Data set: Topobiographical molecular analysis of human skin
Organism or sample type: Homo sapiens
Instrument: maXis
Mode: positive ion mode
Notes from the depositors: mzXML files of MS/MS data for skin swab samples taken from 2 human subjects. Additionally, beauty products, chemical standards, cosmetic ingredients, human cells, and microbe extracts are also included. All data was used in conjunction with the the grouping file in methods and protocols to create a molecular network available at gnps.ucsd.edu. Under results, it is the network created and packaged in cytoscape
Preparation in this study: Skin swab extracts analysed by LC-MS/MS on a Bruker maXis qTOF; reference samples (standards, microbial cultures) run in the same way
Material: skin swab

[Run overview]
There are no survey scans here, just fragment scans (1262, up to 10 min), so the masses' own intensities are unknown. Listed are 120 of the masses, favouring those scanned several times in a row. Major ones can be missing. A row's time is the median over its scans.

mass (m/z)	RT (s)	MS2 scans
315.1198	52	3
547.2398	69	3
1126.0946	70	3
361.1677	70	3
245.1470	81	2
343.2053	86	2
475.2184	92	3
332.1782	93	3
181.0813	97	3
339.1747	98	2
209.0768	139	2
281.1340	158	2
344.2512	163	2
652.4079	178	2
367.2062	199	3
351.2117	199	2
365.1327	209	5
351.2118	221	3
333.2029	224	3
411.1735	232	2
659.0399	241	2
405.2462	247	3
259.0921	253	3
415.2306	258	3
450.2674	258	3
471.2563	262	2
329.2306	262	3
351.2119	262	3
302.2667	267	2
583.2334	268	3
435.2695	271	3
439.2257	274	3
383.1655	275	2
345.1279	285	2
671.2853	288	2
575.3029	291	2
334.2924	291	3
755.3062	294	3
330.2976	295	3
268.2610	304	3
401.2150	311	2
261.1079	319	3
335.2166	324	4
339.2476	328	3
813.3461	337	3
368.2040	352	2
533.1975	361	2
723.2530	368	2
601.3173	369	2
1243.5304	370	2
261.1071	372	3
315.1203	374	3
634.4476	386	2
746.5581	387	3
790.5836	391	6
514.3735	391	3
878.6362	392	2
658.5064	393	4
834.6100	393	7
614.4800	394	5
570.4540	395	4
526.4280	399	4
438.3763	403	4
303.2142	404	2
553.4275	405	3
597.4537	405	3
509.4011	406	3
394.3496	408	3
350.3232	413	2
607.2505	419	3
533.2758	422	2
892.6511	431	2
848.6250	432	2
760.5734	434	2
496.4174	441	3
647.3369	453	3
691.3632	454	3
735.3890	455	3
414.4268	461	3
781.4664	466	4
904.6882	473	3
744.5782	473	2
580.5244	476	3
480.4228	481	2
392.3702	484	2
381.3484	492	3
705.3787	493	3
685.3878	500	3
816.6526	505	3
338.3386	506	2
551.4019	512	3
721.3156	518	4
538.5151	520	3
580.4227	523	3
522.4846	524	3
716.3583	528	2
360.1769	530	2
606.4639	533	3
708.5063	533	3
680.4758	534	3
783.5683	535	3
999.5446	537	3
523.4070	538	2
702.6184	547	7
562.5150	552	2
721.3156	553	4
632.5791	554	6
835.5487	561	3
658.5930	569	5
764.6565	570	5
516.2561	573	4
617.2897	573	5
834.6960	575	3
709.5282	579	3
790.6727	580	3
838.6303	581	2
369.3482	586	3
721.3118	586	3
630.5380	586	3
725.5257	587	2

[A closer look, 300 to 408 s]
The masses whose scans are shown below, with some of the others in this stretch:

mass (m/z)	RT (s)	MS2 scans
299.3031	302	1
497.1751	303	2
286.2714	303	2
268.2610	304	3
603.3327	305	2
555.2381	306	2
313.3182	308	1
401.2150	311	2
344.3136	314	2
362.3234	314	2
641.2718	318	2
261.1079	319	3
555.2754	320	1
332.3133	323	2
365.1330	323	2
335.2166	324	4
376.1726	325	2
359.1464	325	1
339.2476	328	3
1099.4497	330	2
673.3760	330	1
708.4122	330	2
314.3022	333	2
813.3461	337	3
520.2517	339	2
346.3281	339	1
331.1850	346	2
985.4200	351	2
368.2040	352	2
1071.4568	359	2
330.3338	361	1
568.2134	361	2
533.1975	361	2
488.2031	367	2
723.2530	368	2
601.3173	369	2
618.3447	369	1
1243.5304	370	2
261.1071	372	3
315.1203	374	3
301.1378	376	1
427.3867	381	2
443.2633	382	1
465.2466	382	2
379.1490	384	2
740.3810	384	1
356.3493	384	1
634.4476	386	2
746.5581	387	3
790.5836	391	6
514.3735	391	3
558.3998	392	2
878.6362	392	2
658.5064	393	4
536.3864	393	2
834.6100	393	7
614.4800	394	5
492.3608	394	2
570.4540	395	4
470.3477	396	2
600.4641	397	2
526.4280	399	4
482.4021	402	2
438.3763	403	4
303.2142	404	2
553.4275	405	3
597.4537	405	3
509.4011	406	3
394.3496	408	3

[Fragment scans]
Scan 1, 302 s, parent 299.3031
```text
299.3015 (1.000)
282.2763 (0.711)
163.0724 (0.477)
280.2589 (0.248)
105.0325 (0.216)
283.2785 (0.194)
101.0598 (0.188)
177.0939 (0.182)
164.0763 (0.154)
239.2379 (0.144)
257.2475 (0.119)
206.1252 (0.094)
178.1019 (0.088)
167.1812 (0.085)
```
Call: Best ion formula, uncertain: C18H39N2O+. This scan alone may not settle the call.

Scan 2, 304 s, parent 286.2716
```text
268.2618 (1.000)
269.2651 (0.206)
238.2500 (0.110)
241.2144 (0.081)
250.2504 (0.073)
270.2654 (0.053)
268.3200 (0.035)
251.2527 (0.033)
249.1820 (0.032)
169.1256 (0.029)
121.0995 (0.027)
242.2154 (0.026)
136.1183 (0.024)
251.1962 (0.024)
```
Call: Likely formula C17H35NO2 ([M+H]+, ion C17H36NO2+). Confidence 0.94.
Annotated peaks: 238.2500: C16H32N+ (loss of CH4O2); 241.2144: C15H29O2+ (loss of C2H7N); 250.2504: C17H32N+ (loss of 2 H2O); 268.2618: C17H34NO+ (loss of H2O)

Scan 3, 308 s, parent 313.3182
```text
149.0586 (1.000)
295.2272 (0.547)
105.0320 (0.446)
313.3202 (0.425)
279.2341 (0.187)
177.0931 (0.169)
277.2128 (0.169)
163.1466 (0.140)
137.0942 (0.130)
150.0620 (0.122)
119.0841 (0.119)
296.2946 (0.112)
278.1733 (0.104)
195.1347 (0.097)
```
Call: Best ion formula, uncertain: C19H41N2O+. This scan alone may not settle the call. Much of the strong signal is not assigned to this ion.

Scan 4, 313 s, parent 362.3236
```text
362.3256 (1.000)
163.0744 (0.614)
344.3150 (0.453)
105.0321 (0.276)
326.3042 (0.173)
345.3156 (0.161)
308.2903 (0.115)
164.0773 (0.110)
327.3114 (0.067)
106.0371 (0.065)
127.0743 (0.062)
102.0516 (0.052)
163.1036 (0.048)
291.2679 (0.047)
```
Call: Best ion formula, uncertain: C20H44NO4+. Another ion of the same compound would help confirm this.

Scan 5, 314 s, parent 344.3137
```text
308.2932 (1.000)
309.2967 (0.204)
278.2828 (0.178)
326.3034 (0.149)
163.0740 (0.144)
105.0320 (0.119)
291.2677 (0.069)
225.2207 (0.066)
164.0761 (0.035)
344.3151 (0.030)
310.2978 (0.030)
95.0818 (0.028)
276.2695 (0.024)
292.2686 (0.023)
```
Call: Likely formula C20H41NO3 ([M+H]+, ion C20H42NO3+). Confidence 0.95.
Annotated peaks: 225.2207: C15H29O+; 278.2828: C19H36N+; 291.2677: C20H35O+ (loss of 2 H2O + NH3); 308.2932: C20H38NO+ (loss of 2 H2O); 326.3034: C20H40NO2+ (loss of H2O); 344.3151: precursor

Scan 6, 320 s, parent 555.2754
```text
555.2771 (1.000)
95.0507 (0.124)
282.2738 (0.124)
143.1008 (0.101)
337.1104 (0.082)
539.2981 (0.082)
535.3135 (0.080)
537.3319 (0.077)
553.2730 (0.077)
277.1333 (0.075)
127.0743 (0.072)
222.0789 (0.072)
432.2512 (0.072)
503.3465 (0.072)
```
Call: Best ion formula, uncertain: C26H44NaO11+. Another ion of the same compound would help confirm this.

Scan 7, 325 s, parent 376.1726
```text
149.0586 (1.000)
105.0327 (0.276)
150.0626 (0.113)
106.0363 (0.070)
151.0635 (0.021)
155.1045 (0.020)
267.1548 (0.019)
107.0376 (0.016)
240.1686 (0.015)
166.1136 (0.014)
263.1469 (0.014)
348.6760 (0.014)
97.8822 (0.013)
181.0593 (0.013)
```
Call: [M+NH4]+ of C20H22O6: Triethylene glycol dibenzoate, O=C(OCCOCCOCCOC(=O)c1ccccc1)c1ccccc1. Confidence 0.96. Likely class: Benzene and substituted derivatives.
Candidates for C20H22O6 [M+NH4]+, with the chance of each: 96% Triethylene glycol dibenzoate, O=C(OCCOCCOCCOC(=O)c1ccccc1)c1ccccc1; 4% something else
Annotated peaks: 105.0327: C7H5O+ benzoyl; 149.0586: C9H9O2+ (*CCOC(=O)c1ccccc1)

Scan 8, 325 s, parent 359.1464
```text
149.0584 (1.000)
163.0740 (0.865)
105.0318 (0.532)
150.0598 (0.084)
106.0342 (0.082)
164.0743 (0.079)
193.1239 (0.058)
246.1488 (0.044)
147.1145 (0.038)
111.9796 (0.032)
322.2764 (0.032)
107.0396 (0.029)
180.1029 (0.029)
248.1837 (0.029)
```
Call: Appears at about the same time as scan 7, and together they fit one molecule, C20H22O6, as [M+NH4]+ there and [M+H]+ here. Likely Triethylene glycol dibenzoate, O=C(OCCOCCOCCOC(=O)c1ccccc1)c1ccccc1 or a close isomer (C20H22O6, [M+H]+). Confidence 0.81. Likely class: Benzene and substituted derivatives.
Candidates for C20H22O6 [M+H]+, with the chance of each: 21% Triethylene glycol dibenzoate, O=C(OCCOCCOCCOC(=O)c1ccccc1)c1ccccc1; 79% something else
Annotated peaks: 105.0318: C7H5O+; 149.0584: C9H9O2+; 163.0740: C10H11O2+

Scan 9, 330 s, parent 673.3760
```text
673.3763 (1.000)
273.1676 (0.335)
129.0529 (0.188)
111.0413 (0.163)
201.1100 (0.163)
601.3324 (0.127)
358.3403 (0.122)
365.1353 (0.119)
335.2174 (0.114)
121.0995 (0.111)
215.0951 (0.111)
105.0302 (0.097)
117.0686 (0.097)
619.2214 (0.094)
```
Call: Best ion formula, uncertain: C34H57O13+. This scan alone may not settle the call.

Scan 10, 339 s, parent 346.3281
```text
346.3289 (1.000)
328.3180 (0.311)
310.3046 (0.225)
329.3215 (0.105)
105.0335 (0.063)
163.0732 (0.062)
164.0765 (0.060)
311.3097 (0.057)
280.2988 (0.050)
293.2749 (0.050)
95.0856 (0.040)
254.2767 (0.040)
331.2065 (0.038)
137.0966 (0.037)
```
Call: Best ion formula, uncertain: C20H44NO3+. This scan alone may not settle the call.

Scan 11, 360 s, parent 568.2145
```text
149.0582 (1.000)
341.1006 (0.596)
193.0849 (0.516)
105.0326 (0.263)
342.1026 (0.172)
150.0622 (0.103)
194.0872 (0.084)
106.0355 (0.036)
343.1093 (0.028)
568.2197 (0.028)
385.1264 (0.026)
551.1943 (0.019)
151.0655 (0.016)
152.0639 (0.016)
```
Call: Likely formula C30H30O10 ([M+NH4]+, ion C30H34NO10+). Confidence 0.98. Likely class: Benzene and substituted derivatives.
Candidates for C30H30O10 [M+NH4]+, with the chance of each: 15% O=C(OCCOCCOC(=O)c1ccccc1C(=O)OCCOCCOC(=O)c1ccccc1)c1ccccc1 (in silico); 6% O=C(OCCOCCOC(=O)c1ccc(C(=O)OCCOCCOC(=O)c2ccccc2)cc1)c1ccccc1 (in silico); 79% something else
Annotated peaks: 105.0326: C7H5O+; 149.0582: C9H9O2+; 193.0849: C11H13O3+; 341.1006: C19H17O6+; 568.2197: precursor

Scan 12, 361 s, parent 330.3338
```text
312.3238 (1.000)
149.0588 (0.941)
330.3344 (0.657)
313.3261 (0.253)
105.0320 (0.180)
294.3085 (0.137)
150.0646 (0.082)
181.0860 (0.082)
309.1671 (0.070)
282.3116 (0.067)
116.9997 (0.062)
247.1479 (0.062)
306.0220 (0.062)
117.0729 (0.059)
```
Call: Best ion formula, uncertain: C20H44NO2+. This scan alone may not settle the call.

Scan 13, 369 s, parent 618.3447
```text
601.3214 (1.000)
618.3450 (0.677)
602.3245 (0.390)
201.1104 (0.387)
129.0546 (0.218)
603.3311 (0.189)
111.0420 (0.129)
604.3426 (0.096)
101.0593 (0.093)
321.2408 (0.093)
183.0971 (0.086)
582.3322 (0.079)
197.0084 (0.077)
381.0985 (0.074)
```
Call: Tentatively (AA-BD)3 cyclic, O=C1CCCCC(=O)OCCCCOC(=O)CCCCC(=O)OCCCCOC(=O)CCCCC(=O)OCCCCO1 (C30H48O12, [M+NH4]+). This scan alone may not settle the call. Confidence 0.55.
Candidates for C30H48O12 [M+NH4]+, with the chance of each: 55% (AA-BD)3 cyclic, O=C1CCCCC(=O)OCCCCOC(=O)CCCCC(=O)OCCCCOC(=O)CCCCC(=O)OCCCCO1; 3% CCC1CC(=O)OC(CC)CC(=O)OC(CC)CC(=O)OC(CC)CC(=O)OC(CC)CC(=O)OC(CC)CC(=O)O1; 42% something else
Annotated peaks: 101.0593: C5H9O2+; 111.0420: C6H7O2+; 129.0546: C6H9O3+; 197.0084: C8H5O6+; 201.1104: C10H17O4+; 321.2408: C20H33O3+; 381.0985: C14H21O12+; 601.3214: C30H49O12+ (loss of NH3); 618.3450: precursor

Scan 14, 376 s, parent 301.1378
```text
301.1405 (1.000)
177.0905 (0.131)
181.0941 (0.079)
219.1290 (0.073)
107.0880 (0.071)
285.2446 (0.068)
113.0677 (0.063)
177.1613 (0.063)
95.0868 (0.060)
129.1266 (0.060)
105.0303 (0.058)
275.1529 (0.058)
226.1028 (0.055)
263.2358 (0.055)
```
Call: Best ion formula, uncertain: C16H22NaO4+. This scan alone may not settle the call.

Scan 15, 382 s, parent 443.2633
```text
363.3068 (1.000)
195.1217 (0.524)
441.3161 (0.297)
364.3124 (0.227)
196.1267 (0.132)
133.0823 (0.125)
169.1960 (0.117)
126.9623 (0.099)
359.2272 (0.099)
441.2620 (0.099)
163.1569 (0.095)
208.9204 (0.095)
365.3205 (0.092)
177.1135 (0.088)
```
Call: Tentatively CCCCCCCCCCCCOCCOCCOCCOCCOS(=O)(=O)O or a related isomer (C20H42O8S, [M+H]+). Confidence 0.61. Likely class: Organic sulfuric acids and derivatives. This scan alone may not settle the call.
Annotated peaks: 169.1960: C12H25+; 195.1217: C8H19O5+; 359.2272: C19H35O4S+; 363.3068: C20H43O5+ (loss of SO3)

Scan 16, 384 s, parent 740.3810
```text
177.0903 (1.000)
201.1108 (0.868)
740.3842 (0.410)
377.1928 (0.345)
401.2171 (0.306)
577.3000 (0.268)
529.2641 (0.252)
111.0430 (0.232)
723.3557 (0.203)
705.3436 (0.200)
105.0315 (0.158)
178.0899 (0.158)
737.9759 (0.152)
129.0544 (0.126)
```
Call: Likely formula C37H54O14 ([M+NH4]+, ion C37H58NO14+). This scan alone may not settle the call. Confidence 0.80.
Annotated peaks: 105.0315: C7H5O+; 111.0430: C6H7O2+; 129.0544: C6H9O3+; 177.0903: C11H13O2+; 201.1108: C10H17O4+; 377.1928: C21H29O6+; 401.2171: C20H33O8+; 529.2641: C26H41O11+; 577.3000: C31H45O10+; 705.3436: C37H53O13+ (loss of H2O + NH3); 723.3557: C37H55O14+ (loss of NH3); 740.3842: precursor

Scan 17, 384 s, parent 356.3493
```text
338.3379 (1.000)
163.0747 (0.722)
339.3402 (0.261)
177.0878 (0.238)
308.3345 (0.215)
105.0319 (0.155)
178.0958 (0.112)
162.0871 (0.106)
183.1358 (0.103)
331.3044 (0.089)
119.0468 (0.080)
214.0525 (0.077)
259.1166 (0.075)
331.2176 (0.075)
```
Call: Best ion formula, uncertain: C22H46NO2+. This scan alone may not settle the call.

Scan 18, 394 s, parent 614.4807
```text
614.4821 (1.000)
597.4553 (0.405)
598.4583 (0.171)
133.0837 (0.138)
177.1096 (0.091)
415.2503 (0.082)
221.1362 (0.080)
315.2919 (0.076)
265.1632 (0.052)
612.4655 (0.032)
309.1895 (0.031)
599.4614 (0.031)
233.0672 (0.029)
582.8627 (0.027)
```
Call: Likely formula C31H64O10 ([M+NH4]+, ion C31H68NO10+). Confidence 0.94. Likely class: Organooxygen compounds.
Annotated peaks: 133.0837: C6H13O3+; 177.1096: C8H17O4+; 221.1362: C10H21O5+; 265.1632: C12H25O6+; 309.1895: C14H29O7+; 415.2503: C18H39O10+; 597.4553: C31H65O10+ (loss of NH3); 614.4821: precursor

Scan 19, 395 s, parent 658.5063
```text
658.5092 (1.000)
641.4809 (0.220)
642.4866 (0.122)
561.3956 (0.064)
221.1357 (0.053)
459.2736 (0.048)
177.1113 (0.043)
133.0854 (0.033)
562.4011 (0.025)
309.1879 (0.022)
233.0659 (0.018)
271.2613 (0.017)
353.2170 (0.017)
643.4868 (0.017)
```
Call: Likely formula C33H68O11 ([M+NH4]+, ion C33H72NO11+). Confidence 0.93. Likely class: Organooxygen compounds.
Candidates for C33H68O11 [M+NH4]+, with the chance of each: 41% C13-Alcohol-10-ethoxylate, CCCCCCCCCCCCCOCCOCCOCCOCCOCCOCCOCCOCCOCCOCCO; 11% CC(C)CCCCCCCCCCOCCOCCOCCOCCOCCOCCOCCOCCOCCOCCO; 48% something else
Annotated peaks: 133.0854: C6H13O3+; 177.1113: C8H17O4+; 221.1357: C10H21O5+; 233.0659: C9H13O7+; 271.2613: C17H35O2+; 309.1879: C14H29O7+; 353.2170: C16H33O8+; 459.2736: C20H43O11+; 641.4809: C33H69O11+ (loss of NH3); 658.5092: precursor

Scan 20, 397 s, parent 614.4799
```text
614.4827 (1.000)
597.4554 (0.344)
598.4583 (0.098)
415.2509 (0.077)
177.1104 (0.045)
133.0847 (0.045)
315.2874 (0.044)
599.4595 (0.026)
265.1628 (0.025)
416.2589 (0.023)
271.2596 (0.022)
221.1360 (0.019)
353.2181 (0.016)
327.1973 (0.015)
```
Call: Likely formula C31H64O10 ([M+NH4]+, ion C31H68NO10+). Confidence 0.97. Likely class: Organooxygen compounds.
Annotated peaks: 133.0847: C6H13O3+; 177.1104: C8H17O4+; 221.1360: C10H21O5+; 265.1628: C12H25O6+; 271.2596: C17H35O2+; 315.2874: C19H39O3+; 415.2509: C18H39O10+; 597.4554: C31H65O10+ (loss of NH3); 614.4827: precursor

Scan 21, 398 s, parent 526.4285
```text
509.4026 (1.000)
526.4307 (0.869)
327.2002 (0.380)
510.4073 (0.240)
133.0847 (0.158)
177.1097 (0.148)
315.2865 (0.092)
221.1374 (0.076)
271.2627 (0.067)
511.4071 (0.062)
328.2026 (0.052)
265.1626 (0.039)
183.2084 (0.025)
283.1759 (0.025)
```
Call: Likely formula C27H56O8 ([M+NH4]+, ion C27H60NO8+). Confidence 0.96. Likely class: Organooxygen compounds.
Candidates for C27H56O8 [M+NH4]+, with the chance of each: 16% CC(C)CCCCCCCCCCOCCOCCOCCOCCOCCOCCOCCO; 13% CCCCCCCCCCCCCOCCOCCOCCOCCOCCOCCOCCO; 71% something else
Annotated peaks: 271.2627: C17H35O2+; 327.2002: C14H31O8+; 509.4026: C27H57O8+ (loss of NH3); 526.4307: precursor

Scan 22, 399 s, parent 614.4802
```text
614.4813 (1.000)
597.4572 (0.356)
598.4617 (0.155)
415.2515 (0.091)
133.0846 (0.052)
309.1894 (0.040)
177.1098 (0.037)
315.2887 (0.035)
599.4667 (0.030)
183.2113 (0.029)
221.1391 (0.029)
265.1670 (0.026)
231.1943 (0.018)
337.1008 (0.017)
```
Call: Likely formula C31H64O10 ([M+NH4]+, ion C31H68NO10+). Confidence 0.95. Likely class: Organooxygen compounds.
Annotated peaks: 133.0846: C6H13O3+; 177.1098: C8H17O4+; 183.2113: C13H27+; 221.1391: C10H21O5+; 231.1943: C13H27O3+; 309.1894: C14H29O7+; 315.2887: C19H39O3+; 415.2515: C18H39O10+; 597.4572: C31H65O10+ (loss of NH3); 614.4813: precursor

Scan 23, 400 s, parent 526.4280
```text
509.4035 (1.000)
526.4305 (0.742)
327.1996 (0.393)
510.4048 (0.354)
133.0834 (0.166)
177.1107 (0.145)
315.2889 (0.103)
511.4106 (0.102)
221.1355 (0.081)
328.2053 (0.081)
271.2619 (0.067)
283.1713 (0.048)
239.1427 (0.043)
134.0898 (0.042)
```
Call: Likely formula C27H56O8 ([M+NH4]+, ion C27H60NO8+). Confidence 0.95. Likely class: Organooxygen compounds.
Candidates for C27H56O8 [M+NH4]+, with the chance of each: 16% CC(C)CCCCCCCCCCOCCOCCOCCOCCOCCOCCOCCO; 13% CCCCCCCCCCCCCOCCOCCOCCOCCOCCOCCOCCO; 71% something else
Annotated peaks: 271.2619: C17H35O2+; 283.1713: C12H27O7+; 327.1996: C14H31O8+; 509.4035: C27H57O8+ (loss of NH3); 526.4305: precursor

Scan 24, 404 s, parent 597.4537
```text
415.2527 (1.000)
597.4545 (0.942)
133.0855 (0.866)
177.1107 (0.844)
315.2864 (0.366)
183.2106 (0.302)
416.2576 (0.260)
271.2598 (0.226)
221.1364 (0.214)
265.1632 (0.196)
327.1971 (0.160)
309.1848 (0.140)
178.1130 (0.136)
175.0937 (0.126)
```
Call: Likely formula C31H64O10 ([M+H]+, ion C31H65O10+). Confidence 0.92. Likely class: Organooxygen compounds.
Candidates for C31H64O10 [M+H]+, with the chance of each: 16% CCCCCCCCCCCCCOCCOCCOCCOCCOCCOCCOCCOCCOCCO; 5% CC(C)CCCCCCCCCCOCCOCCOCCOCCOCCOCCOCCOCCOCCO; 79% something else
Annotated peaks: 133.0855: C6H13O3+; 175.0937: C8H15O4+; 177.1107: C8H17O4+; 183.2106: C13H27+; 221.1364: C10H21O5+; 265.1632: C12H25O6+; 271.2598: C17H35O2+; 315.2864: C19H39O3+; 415.2527: C18H39O10+; 597.4545: precursor

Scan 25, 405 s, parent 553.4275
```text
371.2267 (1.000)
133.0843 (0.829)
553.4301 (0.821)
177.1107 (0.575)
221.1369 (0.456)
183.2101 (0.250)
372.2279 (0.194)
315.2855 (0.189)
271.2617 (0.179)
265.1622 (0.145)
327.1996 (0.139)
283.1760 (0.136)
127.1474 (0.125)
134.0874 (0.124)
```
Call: Likely formula C29H60O9 ([M+H]+, ion C29H61O9+). Confidence 0.94. Likely class: Organooxygen compounds.
Candidates for C29H60O9 [M+H]+, with the chance of each: 36% CCCCCCCCCCCCCOCCOCCOCCOCCOCCOCCOCCOCCO; 5% CC(C)CCCCCCCCCCOCCOCCOCCOCCOCCOCCOCCOCCO; 59% something else
Annotated peaks: 127.1474: C9H19+; 133.0843: C6H13O3+; 177.1107: C8H17O4+; 183.2101: C13H27+; 221.1369: C10H21O5+; 265.1622: C12H25O6+; 271.2617: C17H35O2+; 283.1760: C12H27O7+; 315.2855: C19H39O3+; 327.1996: C14H31O8+; 371.2267: C16H35O9+; 553.4301: precursor

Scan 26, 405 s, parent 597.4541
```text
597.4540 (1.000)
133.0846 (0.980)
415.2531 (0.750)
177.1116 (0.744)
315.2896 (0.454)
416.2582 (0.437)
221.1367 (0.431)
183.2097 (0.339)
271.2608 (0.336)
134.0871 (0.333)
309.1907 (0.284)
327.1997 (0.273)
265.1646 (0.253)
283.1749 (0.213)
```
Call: Likely formula C31H64O10 ([M+H]+, ion C31H65O10+). Confidence 0.91. Likely class: Organooxygen compounds.
Candidates for C31H64O10 [M+H]+, with the chance of each: 16% CCCCCCCCCCCCCOCCOCCOCCOCCOCCOCCOCCOCCOCCO; 5% CC(C)CCCCCCCCCCOCCOCCOCCOCCOCCOCCOCCOCCOCCO; 79% something else
Annotated peaks: 133.0846: C6H13O3+; 177.1116: C8H17O4+; 183.2097: C13H27+; 221.1367: C10H21O5+; 265.1646: C12H25O6+; 271.2608: C17H35O2+; 283.1749: C12H27O7+; 309.1907: C14H29O7+; 315.2896: C19H39O3+; 327.1997: C14H31O8+; 415.2531: C18H39O10+; 597.4540: precursor

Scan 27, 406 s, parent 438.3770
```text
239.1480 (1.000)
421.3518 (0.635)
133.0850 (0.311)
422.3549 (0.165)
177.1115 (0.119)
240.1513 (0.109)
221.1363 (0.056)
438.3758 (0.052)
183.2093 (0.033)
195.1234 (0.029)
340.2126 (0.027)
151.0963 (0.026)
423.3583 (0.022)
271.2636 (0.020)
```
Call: Likely formula C23H48O6 ([M+NH4]+, ion C23H52NO6+). Confidence 0.95. Likely class: Organooxygen compounds.
Candidates for C23H48O6 [M+NH4]+, with the chance of each: 37% 2-[2-[2-[2-(2-tridecoxyethoxy)ethoxy]ethoxy]ethoxy]ethanol, CCCCCCCCCCCCCOCCOCCOCCOCCOCCO; 3% CCCCCCCCCCC(C)COCCOCCOCCOCCOCCO (in silico); 60% something else
Annotated peaks: 239.1480: C10H23O6+; 421.3518: C23H49O6+ (loss of NH3); 438.3758: precursor

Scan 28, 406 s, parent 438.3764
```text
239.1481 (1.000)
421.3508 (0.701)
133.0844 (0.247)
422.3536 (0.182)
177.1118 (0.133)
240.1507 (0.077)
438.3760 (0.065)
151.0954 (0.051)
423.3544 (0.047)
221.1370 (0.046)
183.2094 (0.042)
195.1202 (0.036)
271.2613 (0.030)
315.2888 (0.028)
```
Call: Likely formula C23H48O6 ([M+NH4]+, ion C23H52NO6+). Confidence 0.95. Likely class: Organooxygen compounds.
Candidates for C23H48O6 [M+NH4]+, with the chance of each: 37% 2-[2-[2-[2-(2-tridecoxyethoxy)ethoxy]ethoxy]ethoxy]ethanol, CCCCCCCCCCCCCOCCOCCOCCOCCOCCO; 3% CCCCCCCCCCC(C)COCCOCCOCCOCCOCCO (in silico); 60% something else
Annotated peaks: 151.0954: C6H15O4+; 183.2094: C13H27+; 239.1481: C10H23O6+; 421.3508: C23H49O6+ (loss of NH3); 438.3760: precursor

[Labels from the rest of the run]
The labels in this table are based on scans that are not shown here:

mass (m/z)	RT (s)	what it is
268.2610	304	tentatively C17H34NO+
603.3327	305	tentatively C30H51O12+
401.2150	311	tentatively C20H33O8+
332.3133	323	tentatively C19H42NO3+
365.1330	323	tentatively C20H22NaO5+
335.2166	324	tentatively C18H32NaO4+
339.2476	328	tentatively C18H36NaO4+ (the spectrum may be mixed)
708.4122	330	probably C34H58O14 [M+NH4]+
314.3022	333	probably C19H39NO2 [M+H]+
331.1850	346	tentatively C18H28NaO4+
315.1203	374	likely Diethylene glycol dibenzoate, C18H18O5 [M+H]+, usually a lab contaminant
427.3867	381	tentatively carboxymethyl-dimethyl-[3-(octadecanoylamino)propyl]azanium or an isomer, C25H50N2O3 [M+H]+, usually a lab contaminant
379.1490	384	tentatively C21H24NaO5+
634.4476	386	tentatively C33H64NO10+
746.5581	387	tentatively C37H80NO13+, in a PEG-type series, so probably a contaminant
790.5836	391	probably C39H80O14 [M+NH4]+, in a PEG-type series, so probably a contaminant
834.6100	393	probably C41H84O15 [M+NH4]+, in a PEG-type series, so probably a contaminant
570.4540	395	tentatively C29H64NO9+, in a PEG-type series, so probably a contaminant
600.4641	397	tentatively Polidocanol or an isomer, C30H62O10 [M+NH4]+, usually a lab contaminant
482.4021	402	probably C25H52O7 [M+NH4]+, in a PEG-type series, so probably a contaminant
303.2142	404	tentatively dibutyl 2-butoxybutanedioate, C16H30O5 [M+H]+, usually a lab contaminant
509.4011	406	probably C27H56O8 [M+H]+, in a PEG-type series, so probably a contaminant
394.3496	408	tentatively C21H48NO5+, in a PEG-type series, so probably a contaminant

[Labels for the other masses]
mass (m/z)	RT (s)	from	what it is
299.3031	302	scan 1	tentatively C18H39N2O+
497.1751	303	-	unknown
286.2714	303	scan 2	probably C17H35NO2 [M+H]+
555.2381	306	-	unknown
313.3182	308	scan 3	tentatively C19H41N2O+ (the spectrum may be mixed)
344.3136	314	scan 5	probably C20H41NO3 [M+H]+
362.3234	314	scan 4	tentatively C20H44NO4+
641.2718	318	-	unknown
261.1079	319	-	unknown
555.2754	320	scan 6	tentatively C26H44NaO11+
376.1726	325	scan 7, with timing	probably [M+NH4]+ of the molecule that gives 359.1464 (likely Triethylene glycol dibenzoate or an isomer), usually a lab contaminant
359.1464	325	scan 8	likely Triethylene glycol dibenzoate or an isomer, C20H22O6 [M+H]+, usually a lab contaminant
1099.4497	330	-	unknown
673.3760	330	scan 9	tentatively C34H57O13+
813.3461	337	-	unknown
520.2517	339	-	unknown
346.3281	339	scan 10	tentatively C20H44NO3+
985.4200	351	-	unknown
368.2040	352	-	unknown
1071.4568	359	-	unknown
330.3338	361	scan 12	tentatively C20H44NO2+
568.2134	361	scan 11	probably C30H30O10 [M+NH4]+
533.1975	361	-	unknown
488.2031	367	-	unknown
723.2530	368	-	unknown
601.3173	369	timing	probably [M+H]+ of the molecule that gives 618.3447 (tentatively (AA-BD)3 cyclic), usually a lab contaminant
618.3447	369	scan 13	tentatively (AA-BD)3 cyclic, C30H48O12 [M+NH4]+, usually a lab contaminant
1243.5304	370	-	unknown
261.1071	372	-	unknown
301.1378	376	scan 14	tentatively C16H22NaO4+
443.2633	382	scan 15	tentatively CCCCCCCCCCCCOCCOCCOCCOCCOS(=O)(=O)O or an isomer, C20H42O8S [M+H]+, usually a lab contaminant
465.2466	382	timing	probably [M+Na]+ of the molecule that gives 443.2633 (tentatively CCCCCCCCCCCCOCCOCCOCCOCCOS(=O)(=O)O or an isomer), usually a lab contaminant
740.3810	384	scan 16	probably C37H54O14 [M+NH4]+
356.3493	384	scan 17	tentatively C22H46NO2+
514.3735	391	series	likely an ethoxylated polymer, in a series 44.026 Da apart in neutral mass
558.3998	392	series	likely an ethoxylated polymer, in a series 44.026 Da apart in neutral mass
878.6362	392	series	likely an ethoxylated polymer, in a series 44.026 Da apart in neutral mass
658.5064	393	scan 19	probably C33H68O11 [M+NH4]+, in a PEG-type series, so probably a contaminant
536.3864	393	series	likely an ethoxylated polymer, in a series 44.026 Da apart in neutral mass
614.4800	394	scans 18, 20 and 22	probably C31H64O10 [M+NH4]+, in a PEG-type series, so probably a contaminant
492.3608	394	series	likely an ethoxylated polymer, in a series 44.026 Da apart in neutral mass
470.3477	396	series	likely an ethoxylated polymer, in a series 44.026 Da apart in neutral mass
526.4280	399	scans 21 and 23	probably C27H56O8 [M+NH4]+, in a PEG-type series, so probably a contaminant
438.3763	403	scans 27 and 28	probably C23H48O6 [M+NH4]+, in a PEG-type series, so probably a contaminant
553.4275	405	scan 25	probably C29H60O9 [M+H]+, in a PEG-type series, so probably a contaminant
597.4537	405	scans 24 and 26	probably C31H64O10 [M+H]+, in a PEG-type series, so probably a contaminant

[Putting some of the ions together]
- At 325 s, 2 masses probably come from one molecule, likely Triethylene glycol dibenzoate or an isomer (C20H22O6), usually a lab contaminant: 359.1464 [M+H]+ and 376.1726 [M+NH4]+.
- At 369 s, 2 masses probably come from one molecule, tentatively (AA-BD)3 cyclic (C30H48O12), usually a lab contaminant: 618.3447 [M+NH4]+ and 601.3173 [M+H]+.
- At 382 s, 2 masses probably come from one molecule, tentatively CCCCCCCCCCCCOCCOCCOCCOCCOS(=O)(=O)O or an isomer (C20H42O8S), usually a lab contaminant: 443.2633 [M+H]+ and 465.2466 [M+Na]+.